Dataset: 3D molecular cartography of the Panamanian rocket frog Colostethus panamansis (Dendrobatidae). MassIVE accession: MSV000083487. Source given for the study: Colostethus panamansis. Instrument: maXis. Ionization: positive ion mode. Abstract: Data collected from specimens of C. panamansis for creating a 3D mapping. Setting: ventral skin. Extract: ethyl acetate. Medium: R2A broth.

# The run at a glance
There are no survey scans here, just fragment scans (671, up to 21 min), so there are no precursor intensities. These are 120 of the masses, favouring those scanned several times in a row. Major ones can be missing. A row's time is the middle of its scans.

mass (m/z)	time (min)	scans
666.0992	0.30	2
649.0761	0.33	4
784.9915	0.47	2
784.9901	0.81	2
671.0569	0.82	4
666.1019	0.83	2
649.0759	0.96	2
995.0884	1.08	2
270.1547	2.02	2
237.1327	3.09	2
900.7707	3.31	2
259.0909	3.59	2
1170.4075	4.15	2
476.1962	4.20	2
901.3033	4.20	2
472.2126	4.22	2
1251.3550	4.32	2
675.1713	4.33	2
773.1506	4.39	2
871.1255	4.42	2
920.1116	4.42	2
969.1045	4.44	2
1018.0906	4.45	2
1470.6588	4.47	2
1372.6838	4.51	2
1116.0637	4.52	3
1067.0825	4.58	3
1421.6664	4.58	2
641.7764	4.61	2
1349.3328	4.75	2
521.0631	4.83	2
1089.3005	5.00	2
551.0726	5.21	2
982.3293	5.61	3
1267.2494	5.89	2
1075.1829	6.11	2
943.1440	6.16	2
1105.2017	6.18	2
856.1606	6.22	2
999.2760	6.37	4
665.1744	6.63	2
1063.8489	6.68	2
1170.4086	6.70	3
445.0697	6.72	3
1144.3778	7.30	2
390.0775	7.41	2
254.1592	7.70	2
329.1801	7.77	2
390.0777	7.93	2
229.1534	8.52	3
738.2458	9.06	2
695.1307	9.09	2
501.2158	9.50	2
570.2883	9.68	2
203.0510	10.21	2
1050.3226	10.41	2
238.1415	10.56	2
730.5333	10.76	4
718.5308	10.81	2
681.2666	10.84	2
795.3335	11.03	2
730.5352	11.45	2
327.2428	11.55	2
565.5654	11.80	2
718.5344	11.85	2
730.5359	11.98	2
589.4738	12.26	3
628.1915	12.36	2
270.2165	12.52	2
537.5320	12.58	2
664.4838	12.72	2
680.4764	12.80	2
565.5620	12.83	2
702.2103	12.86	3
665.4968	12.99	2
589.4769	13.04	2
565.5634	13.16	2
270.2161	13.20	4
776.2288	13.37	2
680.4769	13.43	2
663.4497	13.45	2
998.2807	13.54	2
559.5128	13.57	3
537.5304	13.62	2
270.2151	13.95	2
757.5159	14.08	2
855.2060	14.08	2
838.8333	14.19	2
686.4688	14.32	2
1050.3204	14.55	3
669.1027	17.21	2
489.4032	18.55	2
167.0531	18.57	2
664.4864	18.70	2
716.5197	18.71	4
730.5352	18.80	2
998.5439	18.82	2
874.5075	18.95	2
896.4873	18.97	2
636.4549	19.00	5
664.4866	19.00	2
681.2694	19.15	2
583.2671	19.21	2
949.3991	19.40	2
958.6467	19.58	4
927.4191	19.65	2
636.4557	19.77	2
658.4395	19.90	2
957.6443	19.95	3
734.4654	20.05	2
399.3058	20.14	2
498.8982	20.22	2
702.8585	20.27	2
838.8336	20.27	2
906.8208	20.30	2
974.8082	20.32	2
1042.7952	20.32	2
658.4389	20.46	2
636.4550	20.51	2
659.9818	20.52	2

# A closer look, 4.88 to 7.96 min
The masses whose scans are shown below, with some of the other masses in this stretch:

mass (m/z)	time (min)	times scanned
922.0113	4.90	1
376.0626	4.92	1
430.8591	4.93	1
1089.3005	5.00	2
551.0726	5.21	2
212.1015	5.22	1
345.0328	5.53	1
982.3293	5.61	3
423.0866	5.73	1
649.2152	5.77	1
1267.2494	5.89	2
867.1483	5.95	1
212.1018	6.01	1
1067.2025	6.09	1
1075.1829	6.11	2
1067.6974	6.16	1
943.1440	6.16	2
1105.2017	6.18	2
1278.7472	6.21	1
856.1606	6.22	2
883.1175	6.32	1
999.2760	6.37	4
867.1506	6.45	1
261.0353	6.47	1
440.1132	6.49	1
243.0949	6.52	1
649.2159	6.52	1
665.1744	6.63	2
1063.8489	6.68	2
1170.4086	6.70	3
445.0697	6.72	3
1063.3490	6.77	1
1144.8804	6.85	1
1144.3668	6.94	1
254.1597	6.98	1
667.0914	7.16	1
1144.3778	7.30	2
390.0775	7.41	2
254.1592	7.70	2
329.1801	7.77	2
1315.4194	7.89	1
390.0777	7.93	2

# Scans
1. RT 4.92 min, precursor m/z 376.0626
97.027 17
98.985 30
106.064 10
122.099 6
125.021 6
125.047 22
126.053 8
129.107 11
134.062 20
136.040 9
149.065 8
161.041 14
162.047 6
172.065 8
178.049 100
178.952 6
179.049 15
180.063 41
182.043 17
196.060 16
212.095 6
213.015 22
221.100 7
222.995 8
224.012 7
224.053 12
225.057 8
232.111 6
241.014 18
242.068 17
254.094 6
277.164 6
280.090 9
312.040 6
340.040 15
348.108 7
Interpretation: Losses from the precursor: 2 H2O to 340.040.

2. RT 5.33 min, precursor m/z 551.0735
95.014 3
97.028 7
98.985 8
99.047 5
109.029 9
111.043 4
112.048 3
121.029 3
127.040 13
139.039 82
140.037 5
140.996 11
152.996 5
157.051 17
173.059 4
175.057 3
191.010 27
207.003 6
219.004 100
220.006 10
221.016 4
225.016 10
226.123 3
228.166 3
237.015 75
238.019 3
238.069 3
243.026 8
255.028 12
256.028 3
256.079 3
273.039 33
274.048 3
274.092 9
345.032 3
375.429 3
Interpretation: Ranked ion formulas (unconfirmed): C20H25O14P2+ 0.46.

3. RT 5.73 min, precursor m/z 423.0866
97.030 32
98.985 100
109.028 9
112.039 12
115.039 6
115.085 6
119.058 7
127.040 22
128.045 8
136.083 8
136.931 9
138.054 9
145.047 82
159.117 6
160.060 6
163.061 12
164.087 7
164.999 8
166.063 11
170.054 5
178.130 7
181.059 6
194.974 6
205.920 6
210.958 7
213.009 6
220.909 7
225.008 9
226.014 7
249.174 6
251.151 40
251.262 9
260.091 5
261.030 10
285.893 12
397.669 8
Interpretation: Tentative composition C12H24O14P+. This scan alone may not settle the call.
Peak assignments:
97.030 C5H5O2+
98.985 H4O4P+
109.028 C6H5O2+
115.039 C5H7O3+
127.040 C6H7O3+
163.061 C6H11O5+

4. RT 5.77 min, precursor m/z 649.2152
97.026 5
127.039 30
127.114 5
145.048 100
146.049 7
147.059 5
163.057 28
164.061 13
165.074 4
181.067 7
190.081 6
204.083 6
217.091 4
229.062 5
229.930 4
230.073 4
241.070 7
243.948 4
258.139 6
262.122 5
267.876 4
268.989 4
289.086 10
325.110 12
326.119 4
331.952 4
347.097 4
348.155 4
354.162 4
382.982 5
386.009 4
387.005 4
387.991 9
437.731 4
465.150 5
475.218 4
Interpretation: Tentative composition C24H41O20+.
Peak assignments:
127.039 C6H7O3+
145.048 C6H9O4+
165.074 C6H13O5+
181.067 C13H9O+
241.070 C11H13O6+
289.086 C19H13O3+
387.005 C10H11O16+
465.150 C15H29O16+

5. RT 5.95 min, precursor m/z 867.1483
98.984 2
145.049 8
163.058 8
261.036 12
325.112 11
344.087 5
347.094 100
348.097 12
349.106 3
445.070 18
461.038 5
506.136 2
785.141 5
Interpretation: Tentative composition C24H46NaO28P2+.
Ranked candidates for C12H23O14P [2M+Na]+:
maltose 1-phosphate, O=P(O)(O)OC1OC(CO)C(OC2OC(CO)C(O)C(O)C2O)C(O)C1O 0.14
O=P(O)(O)OC1OC(CO)C(O)C(O)C1OC1OC(CO)C(O)C(O)C1O 0.08
O=P(O)(O)OC1OC(COC2OC(CO)C(O)C(O)C2O)C(O)C(O)C1O 0.04
not listed 0.74

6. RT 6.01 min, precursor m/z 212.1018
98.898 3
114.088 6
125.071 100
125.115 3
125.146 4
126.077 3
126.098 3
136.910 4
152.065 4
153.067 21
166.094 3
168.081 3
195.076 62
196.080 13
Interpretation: Ion C9H14N3O3+, likely [M+H]+ of C9H13N3O3; structure open. Class: Carboxylic acids and derivatives.
Ranked candidates for C9H13N3O3 [M+H]+:
NC(=O)CC1NC(=O)C2CCCN2C1=O (in silico) 0.06
2-amino-3-(4,6-dimethyl-2-oxopyrimidin-1-yl)propanoic acid, Cc1cc(C)n(CC(N)C(=O)O)c(=O)n1 0.04
not listed 0.90
Peak assignments:
125.071 C6H9N2O+ (C3H5NO2 lost)
153.067 C7H9N2O2+ (C2H5NO lost)
195.076 C9H11N2O3+ (NH3 lost)

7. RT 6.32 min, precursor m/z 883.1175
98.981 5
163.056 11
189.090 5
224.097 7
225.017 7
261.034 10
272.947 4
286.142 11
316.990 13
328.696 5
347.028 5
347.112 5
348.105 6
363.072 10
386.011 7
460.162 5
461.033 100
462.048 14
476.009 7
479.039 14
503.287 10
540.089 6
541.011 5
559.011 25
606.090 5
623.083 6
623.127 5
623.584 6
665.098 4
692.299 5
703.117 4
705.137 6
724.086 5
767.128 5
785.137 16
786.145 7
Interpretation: Losses from the precursor: H3PO4 to 785.137, C12H20O10 to 559.011.

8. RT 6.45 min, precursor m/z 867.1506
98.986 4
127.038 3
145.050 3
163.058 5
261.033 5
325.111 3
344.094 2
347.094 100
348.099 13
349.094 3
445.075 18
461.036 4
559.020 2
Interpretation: Tentative composition C24H46NaO28P2+.
Ranked candidates for C12H23O14P [2M+Na]+:
maltose 1-phosphate, O=P(O)(O)OC1OC(CO)C(OC2OC(CO)C(O)C(O)C2O)C(O)C1O 0.14
O=P(O)(O)OC1OC(CO)C(O)C(O)C1OC1OC(CO)C(O)C(O)C1O 0.08
O=P(O)(O)OC1OC(COC2OC(CO)C(O)C(O)C2O)C(O)C(O)C1O 0.04
not listed 0.74

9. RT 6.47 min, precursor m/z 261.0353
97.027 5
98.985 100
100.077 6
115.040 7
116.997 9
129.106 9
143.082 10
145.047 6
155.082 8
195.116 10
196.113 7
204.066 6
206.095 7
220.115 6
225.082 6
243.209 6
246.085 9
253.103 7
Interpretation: Ion C6H14O9P+, likely [M+H]+ of C6H13O9P; structure open.
Peak assignments:
97.027 C5H5O2+
98.985 H4O4P+
115.040 C5H7O3+

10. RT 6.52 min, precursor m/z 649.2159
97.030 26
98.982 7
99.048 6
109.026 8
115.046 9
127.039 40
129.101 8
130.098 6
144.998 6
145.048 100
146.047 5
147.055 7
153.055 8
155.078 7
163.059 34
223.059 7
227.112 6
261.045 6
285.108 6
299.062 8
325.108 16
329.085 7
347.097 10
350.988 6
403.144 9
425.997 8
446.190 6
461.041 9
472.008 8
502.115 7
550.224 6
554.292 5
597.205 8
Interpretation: Ion formula C24H41O20+; adduct and structure open.
Peak assignments:
97.030 C5H5O2+
127.039 C6H7O3+
145.048 C6H9O4+
153.055 C8H9O3+
163.059 C6H11O5+
223.059 C11H11O5+
227.112 C8H19O7+
261.045 C6H13O11+
299.062 C9H15O11+
325.108 C19H17O5+
329.085 C14H17O9+
347.097 C14H19O10+
403.144 C14H27O13+
461.041 C13H17O18+

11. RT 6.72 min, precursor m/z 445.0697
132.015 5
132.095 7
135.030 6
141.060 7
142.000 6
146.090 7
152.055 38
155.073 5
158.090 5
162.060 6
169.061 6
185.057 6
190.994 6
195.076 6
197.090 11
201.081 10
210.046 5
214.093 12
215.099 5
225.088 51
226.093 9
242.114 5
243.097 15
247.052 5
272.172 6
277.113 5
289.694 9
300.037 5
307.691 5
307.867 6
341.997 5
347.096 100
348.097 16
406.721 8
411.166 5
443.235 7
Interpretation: Losses from the precursor: H3PO4 to 347.096.

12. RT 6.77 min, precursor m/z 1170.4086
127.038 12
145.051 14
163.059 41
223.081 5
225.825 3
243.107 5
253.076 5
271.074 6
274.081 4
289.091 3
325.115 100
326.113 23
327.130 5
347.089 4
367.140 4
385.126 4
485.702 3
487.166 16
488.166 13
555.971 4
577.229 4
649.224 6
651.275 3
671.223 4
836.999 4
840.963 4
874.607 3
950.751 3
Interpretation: Tentative: 1-Kestoheptaose (C42H72O36, [M+NH4]+), OCC1OC(OC2(COC3(COC4(COC5(COC6(COC7(CO)OC(CO)C(O)C7O)OC(CO)C(O)C6O)OC(CO)C(O)C5O)OC(CO)C(O)C4O)OC(CO)C(O)C3O)OC(CO)C(O)C2O)C(O)C(O)C1O, or a close isomer.

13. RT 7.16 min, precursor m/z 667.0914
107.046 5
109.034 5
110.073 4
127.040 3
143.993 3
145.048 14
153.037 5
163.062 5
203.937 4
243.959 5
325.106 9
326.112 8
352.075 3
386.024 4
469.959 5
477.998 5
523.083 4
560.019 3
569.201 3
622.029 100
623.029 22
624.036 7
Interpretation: Losses from the precursor: C2H7N to 622.029.

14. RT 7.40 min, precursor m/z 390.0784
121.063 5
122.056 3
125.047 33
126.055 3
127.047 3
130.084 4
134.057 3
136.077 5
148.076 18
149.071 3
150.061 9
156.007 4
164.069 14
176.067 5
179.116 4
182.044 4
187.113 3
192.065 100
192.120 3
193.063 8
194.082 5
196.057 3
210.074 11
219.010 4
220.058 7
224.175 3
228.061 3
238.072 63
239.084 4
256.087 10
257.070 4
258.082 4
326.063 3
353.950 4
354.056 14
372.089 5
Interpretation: Ion C11H21NO12P+, likely [M+H]+ of C11H20NO12P; structure open.
Ranked candidates for C11H20NO12P [M+H]+:
O=C(O)CCC(NCC(=O)C(O)C(O)C(O)COP(=O)(O)O)C(=O)O (in silico) 0.12
not listed 0.88
Peak assignments:
121.063 C8H9O+
136.077 C8H10NO+
148.076 C9H10NO+
164.069 C9H10NO2+
182.044 C8H8NO4+
192.065 C10H10NO3+
193.063 C7H14O4P+
194.082 C10H12NO3+
210.074 C10H12NO4+
220.058 C4H15NO7P+
258.082 C7H16NO9+
354.056 C11H17NO10P+ (2 H2O lost)

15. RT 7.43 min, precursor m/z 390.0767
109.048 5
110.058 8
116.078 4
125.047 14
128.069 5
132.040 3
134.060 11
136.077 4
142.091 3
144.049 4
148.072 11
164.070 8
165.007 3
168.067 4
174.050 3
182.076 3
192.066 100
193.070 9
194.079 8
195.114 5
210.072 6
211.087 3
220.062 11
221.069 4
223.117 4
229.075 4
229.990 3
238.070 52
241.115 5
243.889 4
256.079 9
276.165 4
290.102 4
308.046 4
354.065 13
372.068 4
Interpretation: Ion C11H21NO12P+, likely [M+H]+ of C11H20NO12P; structure open.
Ranked candidates for C11H20NO12P [M+H]+:
O=C(O)CCC(NCC(=O)C(O)C(O)C(O)COP(=O)(O)O)C(=O)O (in silico) 0.12
not listed 0.88
Peak assignments:
109.048 C3H9O4+
110.058 C6H8NO+
128.069 C6H10NO2+
134.060 C8H8NO+
136.077 C8H10NO+
164.070 C9H10NO2+
192.066 C10H10NO3+
195.114 C8H20O3P+
223.117 C9H19O6+
372.068 C11H19NO11P+ (H2O lost)

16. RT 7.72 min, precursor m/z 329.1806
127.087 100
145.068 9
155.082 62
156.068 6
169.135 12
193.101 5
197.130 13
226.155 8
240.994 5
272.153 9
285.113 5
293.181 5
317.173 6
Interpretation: Ion C14H25N4O5+, likely [M+H]+ of C14H24N4O5; structure open. Class: Polypeptides.
Ranked candidates for C14H24N4O5 [M+H]+:
CC(C)C(NC(=O)C1CCCN1C(=O)CN)C(=O)NCC(=O)O (in silico) 0.17
not listed 0.83
Peak assignments:
127.087 C6H11N2O+
155.082 C7H11N2O2+
169.135 C9H17N2O+
197.130 C10H17N2O2+
226.155 C11H20N3O2+

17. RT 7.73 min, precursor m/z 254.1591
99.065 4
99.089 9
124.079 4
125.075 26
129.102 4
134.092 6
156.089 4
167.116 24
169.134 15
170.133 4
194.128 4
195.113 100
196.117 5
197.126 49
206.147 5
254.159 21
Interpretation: [M+H]+ of C11H19N5O2; a weak lead is Verpacamide A, NC(N)=NCCCC1NC(=O)C2CCCN2C1=O or something close to it.
Peak assignments:
134.092 C4H12N3O2+
169.134 C9H17N2O+ (C2H3N3O lost)
195.113 C10H15N2O2+ (CH5N3 lost)
254.159 C11H20N5O2+ (precursor)

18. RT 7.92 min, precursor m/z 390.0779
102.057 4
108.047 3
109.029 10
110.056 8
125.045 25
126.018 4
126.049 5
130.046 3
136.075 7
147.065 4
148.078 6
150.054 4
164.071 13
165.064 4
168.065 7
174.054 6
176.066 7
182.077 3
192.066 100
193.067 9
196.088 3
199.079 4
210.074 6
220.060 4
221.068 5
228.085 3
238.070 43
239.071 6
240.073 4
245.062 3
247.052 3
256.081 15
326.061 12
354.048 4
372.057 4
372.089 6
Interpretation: Ion C11H21NO12P+, likely [M+H]+ of C11H20NO12P; structure open.
Ranked candidates for C11H20NO12P [M+H]+:
O=C(O)CCC(NCC(=O)C(O)C(O)C(O)COP(=O)(O)O)C(=O)O (in silico) 0.12
not listed 0.88
Peak assignments:
109.029 C6H5O2+
125.045 C3H9O5+
136.075 C8H10NO+
164.071 C9H10NO2+
168.065 C8H10NO3+
192.066 C10H10NO3+
220.060 C4H15NO7P+
221.068 C8H13O7+

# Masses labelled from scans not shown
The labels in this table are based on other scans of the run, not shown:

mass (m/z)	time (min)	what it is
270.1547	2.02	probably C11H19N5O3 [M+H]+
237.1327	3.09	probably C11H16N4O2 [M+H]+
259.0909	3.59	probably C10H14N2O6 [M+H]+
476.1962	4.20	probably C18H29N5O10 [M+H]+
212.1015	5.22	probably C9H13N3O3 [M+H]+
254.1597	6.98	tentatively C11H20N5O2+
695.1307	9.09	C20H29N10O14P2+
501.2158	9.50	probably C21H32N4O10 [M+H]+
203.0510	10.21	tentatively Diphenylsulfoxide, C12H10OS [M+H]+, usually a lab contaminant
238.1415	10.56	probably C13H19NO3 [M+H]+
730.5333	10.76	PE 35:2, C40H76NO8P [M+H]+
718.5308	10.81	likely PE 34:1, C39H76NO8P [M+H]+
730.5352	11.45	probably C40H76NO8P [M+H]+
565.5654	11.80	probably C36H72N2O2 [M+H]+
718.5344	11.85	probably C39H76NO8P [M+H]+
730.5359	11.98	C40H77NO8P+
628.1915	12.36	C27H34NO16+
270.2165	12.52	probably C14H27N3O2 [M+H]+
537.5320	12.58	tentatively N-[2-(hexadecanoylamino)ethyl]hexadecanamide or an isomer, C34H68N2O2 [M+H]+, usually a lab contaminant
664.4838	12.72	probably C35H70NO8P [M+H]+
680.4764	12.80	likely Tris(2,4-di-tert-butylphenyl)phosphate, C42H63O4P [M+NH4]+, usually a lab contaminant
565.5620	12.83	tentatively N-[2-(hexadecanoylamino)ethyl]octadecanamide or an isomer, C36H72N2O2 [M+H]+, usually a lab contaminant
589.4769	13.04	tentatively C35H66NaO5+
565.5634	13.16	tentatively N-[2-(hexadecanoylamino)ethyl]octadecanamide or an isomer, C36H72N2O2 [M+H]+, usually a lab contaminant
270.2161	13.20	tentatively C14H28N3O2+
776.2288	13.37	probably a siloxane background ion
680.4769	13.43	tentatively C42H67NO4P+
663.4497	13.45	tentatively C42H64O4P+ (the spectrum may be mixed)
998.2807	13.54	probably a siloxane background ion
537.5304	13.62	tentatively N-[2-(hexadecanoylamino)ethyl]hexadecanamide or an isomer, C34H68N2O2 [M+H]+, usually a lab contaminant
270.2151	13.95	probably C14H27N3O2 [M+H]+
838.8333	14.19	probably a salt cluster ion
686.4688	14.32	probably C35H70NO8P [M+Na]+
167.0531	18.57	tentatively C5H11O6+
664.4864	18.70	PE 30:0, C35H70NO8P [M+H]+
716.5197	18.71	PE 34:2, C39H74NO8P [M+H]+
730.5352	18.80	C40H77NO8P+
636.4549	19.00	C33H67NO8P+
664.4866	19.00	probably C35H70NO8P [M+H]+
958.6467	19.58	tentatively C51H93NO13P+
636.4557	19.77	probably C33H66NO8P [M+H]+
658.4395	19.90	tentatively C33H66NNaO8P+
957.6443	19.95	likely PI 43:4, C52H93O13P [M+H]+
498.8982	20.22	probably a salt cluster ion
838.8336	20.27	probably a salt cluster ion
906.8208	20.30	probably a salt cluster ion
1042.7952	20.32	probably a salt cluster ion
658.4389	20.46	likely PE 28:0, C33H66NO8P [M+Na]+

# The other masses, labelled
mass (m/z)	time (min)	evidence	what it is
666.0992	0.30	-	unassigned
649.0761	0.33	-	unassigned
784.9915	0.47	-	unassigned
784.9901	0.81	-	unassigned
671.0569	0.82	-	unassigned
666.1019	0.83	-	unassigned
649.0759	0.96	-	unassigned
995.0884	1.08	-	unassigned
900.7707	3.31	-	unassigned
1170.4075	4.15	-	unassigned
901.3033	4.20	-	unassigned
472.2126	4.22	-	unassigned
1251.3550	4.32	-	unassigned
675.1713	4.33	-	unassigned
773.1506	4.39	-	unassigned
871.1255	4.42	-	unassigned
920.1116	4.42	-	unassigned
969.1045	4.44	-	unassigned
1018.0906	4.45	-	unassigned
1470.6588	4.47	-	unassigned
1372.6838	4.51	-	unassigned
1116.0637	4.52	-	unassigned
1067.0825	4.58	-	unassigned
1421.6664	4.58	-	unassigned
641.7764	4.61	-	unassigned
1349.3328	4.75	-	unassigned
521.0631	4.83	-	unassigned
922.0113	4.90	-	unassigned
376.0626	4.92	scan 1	unassigned
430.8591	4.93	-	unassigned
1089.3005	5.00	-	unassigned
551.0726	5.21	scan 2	unassigned
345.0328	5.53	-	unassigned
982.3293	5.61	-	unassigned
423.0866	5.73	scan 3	tentatively C12H24O14P+
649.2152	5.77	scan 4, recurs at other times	tentatively C24H41O20+ (perhaps background, or a peak's tail)
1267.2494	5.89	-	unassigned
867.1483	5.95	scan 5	tentatively C24H46NaO28P2+
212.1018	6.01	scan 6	probably C9H13N3O3 [M+H]+
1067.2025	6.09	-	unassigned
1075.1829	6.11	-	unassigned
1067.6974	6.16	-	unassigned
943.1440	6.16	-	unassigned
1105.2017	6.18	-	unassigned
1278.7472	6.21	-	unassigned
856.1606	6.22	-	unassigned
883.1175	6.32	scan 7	unassigned
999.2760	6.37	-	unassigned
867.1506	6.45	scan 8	tentatively C24H46NaO28P2+
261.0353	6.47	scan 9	probably C6H13O9P [M+H]+
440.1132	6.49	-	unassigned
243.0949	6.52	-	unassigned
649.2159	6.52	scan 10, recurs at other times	C24H41O20+ (perhaps background, or a peak's tail)
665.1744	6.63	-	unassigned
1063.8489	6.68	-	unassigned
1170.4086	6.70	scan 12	tentatively 1-Kestoheptaose or an isomer, C42H72O36 [M+NH4]+
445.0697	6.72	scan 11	unassigned
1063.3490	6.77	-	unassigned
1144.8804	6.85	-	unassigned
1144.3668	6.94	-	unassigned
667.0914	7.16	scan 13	unassigned
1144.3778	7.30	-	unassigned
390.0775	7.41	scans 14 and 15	probably C11H20NO12P [M+H]+
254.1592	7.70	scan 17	tentatively Verpacamide A or an isomer, C11H19N5O2 [M+H]+
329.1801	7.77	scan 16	probably C14H24N4O5 [M+H]+
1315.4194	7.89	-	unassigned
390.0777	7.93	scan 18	probably C11H20NO12P [M+H]+
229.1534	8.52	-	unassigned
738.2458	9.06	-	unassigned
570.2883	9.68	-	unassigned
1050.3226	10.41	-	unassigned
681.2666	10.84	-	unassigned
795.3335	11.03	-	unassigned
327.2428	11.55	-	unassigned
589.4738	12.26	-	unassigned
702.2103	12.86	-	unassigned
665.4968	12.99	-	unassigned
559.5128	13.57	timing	probably [M+Na]+ of the molecule that gives 537.5304 (tentatively N-[2-(hexadecanoylamino)ethyl]hexadecanamide or an isomer), usually a lab contaminant
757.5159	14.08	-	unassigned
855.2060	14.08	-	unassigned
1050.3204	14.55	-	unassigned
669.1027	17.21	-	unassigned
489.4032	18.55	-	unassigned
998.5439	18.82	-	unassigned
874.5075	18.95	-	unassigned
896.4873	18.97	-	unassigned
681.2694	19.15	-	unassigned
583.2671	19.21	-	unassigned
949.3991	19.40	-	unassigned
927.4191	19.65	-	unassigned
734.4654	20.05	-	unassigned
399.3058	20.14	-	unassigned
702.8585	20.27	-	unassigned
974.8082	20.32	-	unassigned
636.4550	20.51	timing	probably [M+H]+ of the molecule that gives 658.4389 (likely PE 28:0)
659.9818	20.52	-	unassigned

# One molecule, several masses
- At 13.62 min, 2 masses probably come from one molecule, tentatively N-[2-(hexadecanoylamino)ethyl]hexadecanamide or an isomer (C34H68N2O2), usually a lab contaminant: 537.5304 [M+H]+ and 559.5128 [M+Na]+.
- At 20.46 min, 2 masses probably come from one molecule, likely PE 28:0 (C33H66NO8P): 658.4389 [M+Na]+ and 636.4550 [M+H]+.